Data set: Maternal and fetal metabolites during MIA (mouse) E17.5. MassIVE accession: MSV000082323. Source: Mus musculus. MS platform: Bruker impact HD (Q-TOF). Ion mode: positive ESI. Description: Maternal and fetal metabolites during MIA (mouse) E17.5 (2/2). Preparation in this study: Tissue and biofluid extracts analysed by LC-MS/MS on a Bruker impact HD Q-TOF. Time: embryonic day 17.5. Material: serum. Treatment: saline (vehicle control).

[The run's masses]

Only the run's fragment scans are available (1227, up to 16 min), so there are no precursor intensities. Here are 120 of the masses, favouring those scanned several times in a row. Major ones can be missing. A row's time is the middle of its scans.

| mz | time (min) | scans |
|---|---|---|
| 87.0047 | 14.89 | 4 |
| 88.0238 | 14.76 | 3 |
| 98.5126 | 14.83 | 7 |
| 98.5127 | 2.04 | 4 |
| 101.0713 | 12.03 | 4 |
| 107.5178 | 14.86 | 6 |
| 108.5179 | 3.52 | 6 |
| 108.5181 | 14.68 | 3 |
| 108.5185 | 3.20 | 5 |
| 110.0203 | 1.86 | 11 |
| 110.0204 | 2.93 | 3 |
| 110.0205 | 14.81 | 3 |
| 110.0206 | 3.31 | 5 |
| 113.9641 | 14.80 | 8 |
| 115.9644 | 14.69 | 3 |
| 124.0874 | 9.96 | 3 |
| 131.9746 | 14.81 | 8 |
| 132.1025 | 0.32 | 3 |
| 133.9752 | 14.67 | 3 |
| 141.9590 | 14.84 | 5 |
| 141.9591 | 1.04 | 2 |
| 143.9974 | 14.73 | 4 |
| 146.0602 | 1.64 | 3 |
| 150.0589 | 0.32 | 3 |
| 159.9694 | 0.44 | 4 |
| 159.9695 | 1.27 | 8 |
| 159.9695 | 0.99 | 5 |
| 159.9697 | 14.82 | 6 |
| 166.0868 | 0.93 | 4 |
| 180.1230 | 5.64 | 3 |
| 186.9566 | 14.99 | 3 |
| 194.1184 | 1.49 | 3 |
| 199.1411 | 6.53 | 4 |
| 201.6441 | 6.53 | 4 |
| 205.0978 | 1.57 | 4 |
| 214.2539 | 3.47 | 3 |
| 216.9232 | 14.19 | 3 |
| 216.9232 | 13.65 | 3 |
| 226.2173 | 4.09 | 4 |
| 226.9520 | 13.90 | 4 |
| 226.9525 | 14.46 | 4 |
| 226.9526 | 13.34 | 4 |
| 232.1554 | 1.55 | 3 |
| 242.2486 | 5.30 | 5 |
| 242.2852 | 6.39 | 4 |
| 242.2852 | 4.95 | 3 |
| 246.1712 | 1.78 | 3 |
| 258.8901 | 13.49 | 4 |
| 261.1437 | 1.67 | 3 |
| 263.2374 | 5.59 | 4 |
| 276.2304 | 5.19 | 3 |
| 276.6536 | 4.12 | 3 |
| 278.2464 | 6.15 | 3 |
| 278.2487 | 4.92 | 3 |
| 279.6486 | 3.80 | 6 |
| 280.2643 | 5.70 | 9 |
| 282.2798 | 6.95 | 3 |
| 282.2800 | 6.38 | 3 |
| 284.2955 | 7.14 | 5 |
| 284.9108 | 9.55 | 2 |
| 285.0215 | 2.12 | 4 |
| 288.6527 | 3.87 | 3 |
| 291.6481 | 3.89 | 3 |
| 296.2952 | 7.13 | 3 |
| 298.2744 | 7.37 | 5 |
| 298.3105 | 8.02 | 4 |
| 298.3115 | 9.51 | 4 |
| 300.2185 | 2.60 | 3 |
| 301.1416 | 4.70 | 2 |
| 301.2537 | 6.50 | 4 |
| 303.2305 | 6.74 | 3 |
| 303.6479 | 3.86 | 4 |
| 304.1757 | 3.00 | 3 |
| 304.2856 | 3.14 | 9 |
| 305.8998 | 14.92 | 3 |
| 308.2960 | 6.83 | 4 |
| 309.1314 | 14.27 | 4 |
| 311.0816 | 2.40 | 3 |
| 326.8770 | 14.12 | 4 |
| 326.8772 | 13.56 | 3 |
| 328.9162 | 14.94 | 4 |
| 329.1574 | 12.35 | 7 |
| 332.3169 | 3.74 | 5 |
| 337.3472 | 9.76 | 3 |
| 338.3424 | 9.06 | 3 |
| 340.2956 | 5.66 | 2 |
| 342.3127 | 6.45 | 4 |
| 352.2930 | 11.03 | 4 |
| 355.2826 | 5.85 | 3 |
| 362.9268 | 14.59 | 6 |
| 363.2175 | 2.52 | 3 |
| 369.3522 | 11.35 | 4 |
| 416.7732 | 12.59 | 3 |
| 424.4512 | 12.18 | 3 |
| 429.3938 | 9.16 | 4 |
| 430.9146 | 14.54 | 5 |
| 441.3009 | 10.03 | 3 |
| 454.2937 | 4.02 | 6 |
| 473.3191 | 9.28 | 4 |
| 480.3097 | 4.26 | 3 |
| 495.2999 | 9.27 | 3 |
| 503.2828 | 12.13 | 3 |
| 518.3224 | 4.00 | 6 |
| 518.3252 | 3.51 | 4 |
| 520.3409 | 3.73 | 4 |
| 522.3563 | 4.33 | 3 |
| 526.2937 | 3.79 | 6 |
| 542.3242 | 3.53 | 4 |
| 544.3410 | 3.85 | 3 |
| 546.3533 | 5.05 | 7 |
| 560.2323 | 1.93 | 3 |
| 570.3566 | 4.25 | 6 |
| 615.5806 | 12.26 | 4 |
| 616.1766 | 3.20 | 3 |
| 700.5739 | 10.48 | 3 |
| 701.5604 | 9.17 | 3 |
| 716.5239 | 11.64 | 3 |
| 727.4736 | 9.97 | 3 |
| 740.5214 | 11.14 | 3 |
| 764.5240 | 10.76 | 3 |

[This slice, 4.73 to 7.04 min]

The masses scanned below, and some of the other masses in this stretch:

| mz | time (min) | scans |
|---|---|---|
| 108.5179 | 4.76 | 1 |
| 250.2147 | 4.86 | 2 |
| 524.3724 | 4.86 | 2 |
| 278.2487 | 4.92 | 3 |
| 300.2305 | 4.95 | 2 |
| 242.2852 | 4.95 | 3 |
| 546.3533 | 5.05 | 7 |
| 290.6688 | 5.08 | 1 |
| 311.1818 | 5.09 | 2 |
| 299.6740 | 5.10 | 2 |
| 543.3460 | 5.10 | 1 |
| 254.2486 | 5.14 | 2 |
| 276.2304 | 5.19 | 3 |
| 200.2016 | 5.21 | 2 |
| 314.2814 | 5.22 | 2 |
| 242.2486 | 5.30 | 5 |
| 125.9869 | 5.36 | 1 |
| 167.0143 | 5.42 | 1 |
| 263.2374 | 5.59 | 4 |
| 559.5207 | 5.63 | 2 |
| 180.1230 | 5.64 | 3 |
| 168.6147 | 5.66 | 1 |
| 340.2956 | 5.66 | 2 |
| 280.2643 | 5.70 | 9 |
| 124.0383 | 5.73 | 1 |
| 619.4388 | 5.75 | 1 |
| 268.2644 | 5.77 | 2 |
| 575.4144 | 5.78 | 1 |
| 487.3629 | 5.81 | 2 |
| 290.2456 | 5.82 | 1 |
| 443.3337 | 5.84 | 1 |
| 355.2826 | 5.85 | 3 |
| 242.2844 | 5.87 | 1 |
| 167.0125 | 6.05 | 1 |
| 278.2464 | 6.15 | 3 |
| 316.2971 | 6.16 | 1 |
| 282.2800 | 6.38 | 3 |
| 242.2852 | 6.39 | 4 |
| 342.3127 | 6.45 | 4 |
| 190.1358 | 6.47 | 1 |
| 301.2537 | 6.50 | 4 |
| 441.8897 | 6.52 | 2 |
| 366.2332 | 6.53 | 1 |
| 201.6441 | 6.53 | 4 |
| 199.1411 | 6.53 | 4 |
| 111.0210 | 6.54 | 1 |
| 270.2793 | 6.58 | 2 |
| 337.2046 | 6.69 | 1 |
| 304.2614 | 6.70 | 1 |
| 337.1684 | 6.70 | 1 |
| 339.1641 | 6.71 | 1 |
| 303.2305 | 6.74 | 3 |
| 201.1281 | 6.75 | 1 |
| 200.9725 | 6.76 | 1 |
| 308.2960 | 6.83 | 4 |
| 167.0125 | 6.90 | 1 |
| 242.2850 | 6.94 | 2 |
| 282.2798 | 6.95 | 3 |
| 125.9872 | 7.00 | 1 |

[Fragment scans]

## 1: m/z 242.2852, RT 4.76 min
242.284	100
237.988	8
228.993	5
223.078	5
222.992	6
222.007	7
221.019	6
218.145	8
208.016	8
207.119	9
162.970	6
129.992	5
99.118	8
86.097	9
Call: Best ion formula, uncertain: C16H36N+.

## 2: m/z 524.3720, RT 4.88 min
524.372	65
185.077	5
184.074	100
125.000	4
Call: Ion formula C26H55NO7P+; adduct and structure open. Estimated probability 1.00. Class: Glycerophospholipids.
Assigned peaks: 125.000 C2H6O4P+; 184.074 C5H15NO4P+; 524.372 precursor

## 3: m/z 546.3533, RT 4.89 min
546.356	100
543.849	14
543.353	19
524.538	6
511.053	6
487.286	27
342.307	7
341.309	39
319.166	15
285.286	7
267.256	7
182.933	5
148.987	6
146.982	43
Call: A weak lead: LPC 18:0 or its isomer PC O-18:0, C26H54NO7P, [M+Na]+.

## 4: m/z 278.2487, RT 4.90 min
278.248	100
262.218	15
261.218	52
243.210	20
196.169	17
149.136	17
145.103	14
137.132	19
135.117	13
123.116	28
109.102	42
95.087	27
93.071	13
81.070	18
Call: Best ion formula, uncertain: C18H32NO+.

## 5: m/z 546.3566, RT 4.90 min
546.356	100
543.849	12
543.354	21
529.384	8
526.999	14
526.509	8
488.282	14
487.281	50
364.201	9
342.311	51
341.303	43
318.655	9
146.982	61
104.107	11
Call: Probably LPC 18:0 or its isomer PC O-18:0, C26H54NO7P, as [M+Na]+. Another ion of the same compound would help confirm this. Estimated probability 0.85.
Assigned peaks: 104.107 C5H14NO+; 146.982 C2H5NaO4P+; 341.303 C21H41O3+; 487.281 C23H45NaO7P+; 546.356 precursor

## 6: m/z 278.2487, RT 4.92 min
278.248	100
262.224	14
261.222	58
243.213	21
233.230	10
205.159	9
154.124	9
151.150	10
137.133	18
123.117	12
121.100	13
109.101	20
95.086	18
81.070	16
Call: A weak lead: FA 18:3 amide, C18H31NO, [M+H]+. Estimated probability 0.59.
Assigned peaks: 81.070 C6H9+; 95.086 C7H11+; 109.101 C8H13+; 121.100 C9H13+; 123.117 C9H15+; 137.133 C10H17+; 154.124 C9H16NO+; 205.159 C14H21O+; 261.222 C18H29O+; 278.248 precursor

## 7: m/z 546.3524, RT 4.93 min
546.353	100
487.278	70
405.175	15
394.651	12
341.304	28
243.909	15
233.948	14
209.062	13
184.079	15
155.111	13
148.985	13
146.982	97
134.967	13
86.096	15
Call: A weak lead: LPC 18:0 or its isomer PC O-18:0, C26H54NO7P, [M+Na]+.

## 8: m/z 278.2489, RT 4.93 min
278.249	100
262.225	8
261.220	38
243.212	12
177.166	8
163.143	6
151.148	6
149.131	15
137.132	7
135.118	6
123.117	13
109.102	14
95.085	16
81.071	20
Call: A weak lead: FA 18:3 amide, C18H31NO, [M+H]+. Estimated probability 0.56.
Assigned peaks: 81.071 C6H9+; 95.085 C7H11+; 109.102 C8H13+; 123.117 C9H15+; 135.118 C10H15+; 137.132 C10H17+; 149.131 C11H17+; 151.148 C11H19+; 243.212 C18H27+; 261.220 C18H29O+; 278.249 precursor

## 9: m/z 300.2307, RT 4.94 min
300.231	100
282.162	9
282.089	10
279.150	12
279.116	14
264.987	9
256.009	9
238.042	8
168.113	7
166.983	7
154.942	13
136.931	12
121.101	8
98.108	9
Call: Elutes with scan 6, and together they fit one molecule, C18H31NO, as [M+H]+ there and [M+Na]+ here. That would make the ion C18H31NNaO+.

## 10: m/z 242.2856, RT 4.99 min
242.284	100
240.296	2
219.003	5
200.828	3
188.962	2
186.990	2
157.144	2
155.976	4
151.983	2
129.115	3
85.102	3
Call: Best ion formula, uncertain: C16H36N+.

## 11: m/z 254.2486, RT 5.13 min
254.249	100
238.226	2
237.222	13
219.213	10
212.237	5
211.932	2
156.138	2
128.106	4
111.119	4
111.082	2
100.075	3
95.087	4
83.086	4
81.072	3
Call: Probably FA 16:1 amide, C16H31NO, as [M+H]+.

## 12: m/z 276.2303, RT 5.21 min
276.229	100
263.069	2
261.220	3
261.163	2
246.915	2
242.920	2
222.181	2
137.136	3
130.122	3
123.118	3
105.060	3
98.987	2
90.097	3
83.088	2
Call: Appears at about the same time as scan 11, and together they fit one molecule, C16H31NO, as [M+H]+ there and [M+Na]+ here. The ion is then C16H31NNaO+.

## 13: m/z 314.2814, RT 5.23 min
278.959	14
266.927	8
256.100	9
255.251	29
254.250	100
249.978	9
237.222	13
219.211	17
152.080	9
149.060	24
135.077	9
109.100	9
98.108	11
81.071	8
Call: Ranked ion formulas (unconfirmed): C17H36N3O2+, score 0.08. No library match.

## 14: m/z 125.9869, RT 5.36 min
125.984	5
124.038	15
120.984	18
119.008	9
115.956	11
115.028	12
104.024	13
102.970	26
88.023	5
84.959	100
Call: Reads as inorganic or metal-containing ion. Estimated probability 0.80.

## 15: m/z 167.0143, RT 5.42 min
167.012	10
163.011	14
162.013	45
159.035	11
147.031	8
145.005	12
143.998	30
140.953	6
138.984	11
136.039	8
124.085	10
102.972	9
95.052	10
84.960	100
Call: Reads as inorganic or metal-containing ion. This scan alone may not settle the call. Estimated probability 0.64.

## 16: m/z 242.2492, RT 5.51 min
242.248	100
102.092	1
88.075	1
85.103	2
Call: Likely formula C15H31NO ([M+H]+, ion C15H32NO+). Estimated probability 0.81.
Assigned peaks: 88.075 C4H10NO+; 102.092 C5H12NO+; 242.248 precursor

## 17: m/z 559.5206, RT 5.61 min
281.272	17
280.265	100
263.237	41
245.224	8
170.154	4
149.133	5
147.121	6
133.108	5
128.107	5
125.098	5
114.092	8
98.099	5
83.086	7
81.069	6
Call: Probably FA 18:2 amide, C18H33NO, as [2M+H]+. Another ion of the same compound would help confirm this. Estimated probability 0.81.
Assigned peaks: 81.069 C6H9+; 83.086 C6H11+; 114.092 C6H12NO+; 128.107 C7H14NO+; 149.133 C11H17+; 170.154 C10H20NO+; 263.237 C18H31O+; 280.265 C18H34NO+

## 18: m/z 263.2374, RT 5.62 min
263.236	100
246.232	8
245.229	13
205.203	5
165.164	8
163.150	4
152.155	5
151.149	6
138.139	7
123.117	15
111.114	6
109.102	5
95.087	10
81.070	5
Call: Comes out with scan 17, and the two masses fit one molecule, C18H33NO, as [2M+H]+ there and [M+H-NH3]+ here. The ion is then C18H31O+.
Assigned peaks: 81.070 C6H9+; 95.087 C7H11+; 109.102 C8H13+; 123.117 C9H15+; 151.149 C11H19+; 165.164 C12H21+; 263.236 precursor

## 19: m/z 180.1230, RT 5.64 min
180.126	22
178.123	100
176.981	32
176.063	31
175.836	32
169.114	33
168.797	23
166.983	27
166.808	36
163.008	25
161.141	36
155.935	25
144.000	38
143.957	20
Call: No confident formula. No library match.

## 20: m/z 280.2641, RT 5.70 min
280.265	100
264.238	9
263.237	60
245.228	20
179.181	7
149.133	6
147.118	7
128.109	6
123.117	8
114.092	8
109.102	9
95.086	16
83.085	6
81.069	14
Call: Comes out with scan 17, and the two masses fit one molecule, C18H33NO, as [2M+H]+ there and [M+H]+ here. So this ion is probably C18H34NO+.
Assigned peaks: 81.069 C6H9+; 83.085 C6H11+; 95.086 C7H11+; 109.102 C8H13+; 114.092 C6H12NO+; 123.117 C9H15+; 149.133 C11H17+; 245.228 C18H29+; 263.237 C18H31O+; 280.265 precursor

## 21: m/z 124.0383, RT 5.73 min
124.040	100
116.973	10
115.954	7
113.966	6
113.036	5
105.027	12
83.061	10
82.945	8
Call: Best ion formula, uncertain: C6H6NO2+. This scan alone may not settle the call.

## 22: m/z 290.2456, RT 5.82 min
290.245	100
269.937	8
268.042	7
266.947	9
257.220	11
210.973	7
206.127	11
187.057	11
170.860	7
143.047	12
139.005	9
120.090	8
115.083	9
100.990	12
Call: Best ion formula, uncertain: C17H33NNaO+. Another ion of the same compound would help confirm this.

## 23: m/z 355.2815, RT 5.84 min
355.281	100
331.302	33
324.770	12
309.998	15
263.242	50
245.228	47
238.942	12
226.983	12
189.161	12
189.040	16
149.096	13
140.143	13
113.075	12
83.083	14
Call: Ion formula C21H39O4+; adduct and structure open. This scan alone may not settle the call. Some main peaks are unassigned, so the spectrum may be mixed.

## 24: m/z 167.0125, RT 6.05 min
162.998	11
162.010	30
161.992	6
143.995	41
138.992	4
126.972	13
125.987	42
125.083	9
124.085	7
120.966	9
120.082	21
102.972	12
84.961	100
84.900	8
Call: Reads as inorganic or metal-containing ion. Estimated probability 0.80.

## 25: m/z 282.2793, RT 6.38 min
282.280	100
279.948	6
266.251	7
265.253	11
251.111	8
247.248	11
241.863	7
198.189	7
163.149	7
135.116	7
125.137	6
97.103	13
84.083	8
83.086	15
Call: A weak lead: FA 18:1 amide, C18H35NO, [M+H]+.

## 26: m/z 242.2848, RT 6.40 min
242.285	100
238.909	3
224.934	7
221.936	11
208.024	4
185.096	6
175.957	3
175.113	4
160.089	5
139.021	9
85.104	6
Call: Best ion formula, uncertain: C16H36N+.

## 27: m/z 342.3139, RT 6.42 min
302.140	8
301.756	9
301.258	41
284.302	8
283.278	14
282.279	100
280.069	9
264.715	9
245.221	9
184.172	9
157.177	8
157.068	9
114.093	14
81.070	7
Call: No confident formula. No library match.

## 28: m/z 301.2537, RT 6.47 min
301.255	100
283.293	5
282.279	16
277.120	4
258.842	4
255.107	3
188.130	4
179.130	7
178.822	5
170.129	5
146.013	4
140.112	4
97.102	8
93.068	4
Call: No confident formula. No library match.

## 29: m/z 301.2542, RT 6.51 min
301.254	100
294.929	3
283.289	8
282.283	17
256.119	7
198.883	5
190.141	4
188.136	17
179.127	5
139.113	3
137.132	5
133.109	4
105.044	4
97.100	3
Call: No confident formula. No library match.

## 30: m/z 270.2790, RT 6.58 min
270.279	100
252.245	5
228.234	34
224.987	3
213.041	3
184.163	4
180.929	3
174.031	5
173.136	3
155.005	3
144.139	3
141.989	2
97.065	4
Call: Best ion formula, uncertain: C17H36NO+.

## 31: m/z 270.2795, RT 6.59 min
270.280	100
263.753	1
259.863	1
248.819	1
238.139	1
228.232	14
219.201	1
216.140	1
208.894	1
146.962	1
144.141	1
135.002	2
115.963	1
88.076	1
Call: Likely formula C17H35NO ([M+H]+, ion C17H36NO+). Estimated probability 0.90.
Assigned peaks: 88.076 C4H10NO+; 228.232 C14H30NO+; 270.280 precursor

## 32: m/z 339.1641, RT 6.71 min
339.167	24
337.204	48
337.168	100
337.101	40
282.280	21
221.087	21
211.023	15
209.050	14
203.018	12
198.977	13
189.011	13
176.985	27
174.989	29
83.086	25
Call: No confident formula. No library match.

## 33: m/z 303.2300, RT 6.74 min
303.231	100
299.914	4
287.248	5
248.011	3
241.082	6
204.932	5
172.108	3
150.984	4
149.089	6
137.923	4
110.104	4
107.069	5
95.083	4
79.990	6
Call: Best ion formula, uncertain: C18H32NaO2+. Another ion of the same compound would help confirm this.

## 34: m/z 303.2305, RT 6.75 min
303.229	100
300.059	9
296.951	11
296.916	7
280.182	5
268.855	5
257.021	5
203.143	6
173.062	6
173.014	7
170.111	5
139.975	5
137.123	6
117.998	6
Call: Best ion formula, uncertain: C18H32NaO2+. Another ion of the same compound would help confirm this.

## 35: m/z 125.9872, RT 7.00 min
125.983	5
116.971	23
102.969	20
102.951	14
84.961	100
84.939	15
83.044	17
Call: Reads as inorganic or metal-containing ion. Estimated probability 0.80.

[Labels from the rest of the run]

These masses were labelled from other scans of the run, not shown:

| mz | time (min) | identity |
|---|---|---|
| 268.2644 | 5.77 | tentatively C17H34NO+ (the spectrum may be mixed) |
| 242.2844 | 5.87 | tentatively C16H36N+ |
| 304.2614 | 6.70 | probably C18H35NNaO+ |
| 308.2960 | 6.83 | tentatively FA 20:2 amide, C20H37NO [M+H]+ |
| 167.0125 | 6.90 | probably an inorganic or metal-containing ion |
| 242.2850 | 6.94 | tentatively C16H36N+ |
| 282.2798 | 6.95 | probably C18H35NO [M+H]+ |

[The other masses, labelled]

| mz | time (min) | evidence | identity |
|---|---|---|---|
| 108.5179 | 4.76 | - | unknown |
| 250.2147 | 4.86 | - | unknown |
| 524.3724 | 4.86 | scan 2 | C26H55NO7P+ |
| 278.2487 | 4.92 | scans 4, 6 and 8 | tentatively FA 18:3 amide, C18H31NO [M+H]+ |
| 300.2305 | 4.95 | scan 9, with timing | probably [M+Na]+ of the molecule that gives 278.2487 (tentatively FA 18:3 amide) |
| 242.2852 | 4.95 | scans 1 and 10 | tentatively C16H36N+ |
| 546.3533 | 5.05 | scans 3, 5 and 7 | likely LPC 18:0 or its isomer PC O-18:0, C26H54NO7P [M+Na]+ |
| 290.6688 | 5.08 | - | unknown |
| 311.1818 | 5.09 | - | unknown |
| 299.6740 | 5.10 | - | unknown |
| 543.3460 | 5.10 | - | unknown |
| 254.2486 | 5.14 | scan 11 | likely FA 16:1 amide, C16H31NO [M+H]+ |
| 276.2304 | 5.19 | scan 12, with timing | probably [M+Na]+ of the molecule that gives 254.2486 (likely FA 16:1 amide) |
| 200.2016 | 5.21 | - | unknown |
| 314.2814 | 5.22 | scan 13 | unknown |
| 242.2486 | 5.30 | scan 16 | probably C15H31NO [M+H]+ |
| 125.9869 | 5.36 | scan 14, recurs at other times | probably an inorganic or metal-containing ion (perhaps background, or a peak's tail) |
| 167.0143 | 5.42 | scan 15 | probably an inorganic or metal-containing ion |
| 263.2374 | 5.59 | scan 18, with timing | probably [M+H-NH3]+ of the molecule that gives 559.5207 (likely FA 18:2 amide) |
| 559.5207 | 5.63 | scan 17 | likely FA 18:2 amide, C18H33NO [2M+H]+ |
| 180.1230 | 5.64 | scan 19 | unknown |
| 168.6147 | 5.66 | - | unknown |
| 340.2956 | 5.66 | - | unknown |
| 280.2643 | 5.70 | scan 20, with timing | probably [M+H]+ of the molecule that gives 559.5207 (likely FA 18:2 amide) |
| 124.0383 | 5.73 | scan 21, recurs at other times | tentatively C6H6NO2+ (perhaps background, or a peak's tail) |
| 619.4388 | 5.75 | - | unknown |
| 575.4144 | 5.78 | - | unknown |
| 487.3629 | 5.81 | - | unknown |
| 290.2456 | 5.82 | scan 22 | tentatively C17H33NNaO+ |
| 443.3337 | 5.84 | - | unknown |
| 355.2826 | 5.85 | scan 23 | probably C21H39O4+ (the spectrum may be mixed) |
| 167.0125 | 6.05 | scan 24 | probably an inorganic or metal-containing ion |
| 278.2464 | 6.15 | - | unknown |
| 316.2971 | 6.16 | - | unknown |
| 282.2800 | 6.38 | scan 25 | tentatively FA 18:1 amide, C18H35NO [M+H]+, usually a lab contaminant |
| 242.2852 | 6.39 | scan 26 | tentatively C16H36N+ |
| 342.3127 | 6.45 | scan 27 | unknown |
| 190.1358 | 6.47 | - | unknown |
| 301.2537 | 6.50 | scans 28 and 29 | unknown |
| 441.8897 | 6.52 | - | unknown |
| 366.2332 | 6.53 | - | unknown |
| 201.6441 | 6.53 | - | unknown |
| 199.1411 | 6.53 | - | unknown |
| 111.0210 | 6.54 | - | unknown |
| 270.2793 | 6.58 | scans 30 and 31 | probably C17H35NO [M+H]+ |
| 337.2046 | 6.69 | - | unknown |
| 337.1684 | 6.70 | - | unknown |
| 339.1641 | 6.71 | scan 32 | unknown |
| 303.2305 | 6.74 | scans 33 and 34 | tentatively C18H32NaO2+ |
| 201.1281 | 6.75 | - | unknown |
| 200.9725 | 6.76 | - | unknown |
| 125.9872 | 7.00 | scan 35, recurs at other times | probably an inorganic or metal-containing ion (perhaps background, or a peak's tail) |

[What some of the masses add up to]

- At 4.92 min, 2 masses probably come from one molecule, tentatively FA 18:3 amide (C18H31NO): 278.2487 [M+H]+ and 300.2305 [M+Na]+.
- At 5.14 min, 2 masses probably come from one molecule, likely FA 16:1 amide (C16H31NO): 254.2486 [M+H]+ and 276.2304 [M+Na]+.
- At 5.63 min, 3 masses probably come from one molecule, likely FA 18:2 amide (C18H33NO): 559.5207 [2M+H]+, 280.2643 [M+H]+ and 263.2374 [M+H-NH3]+.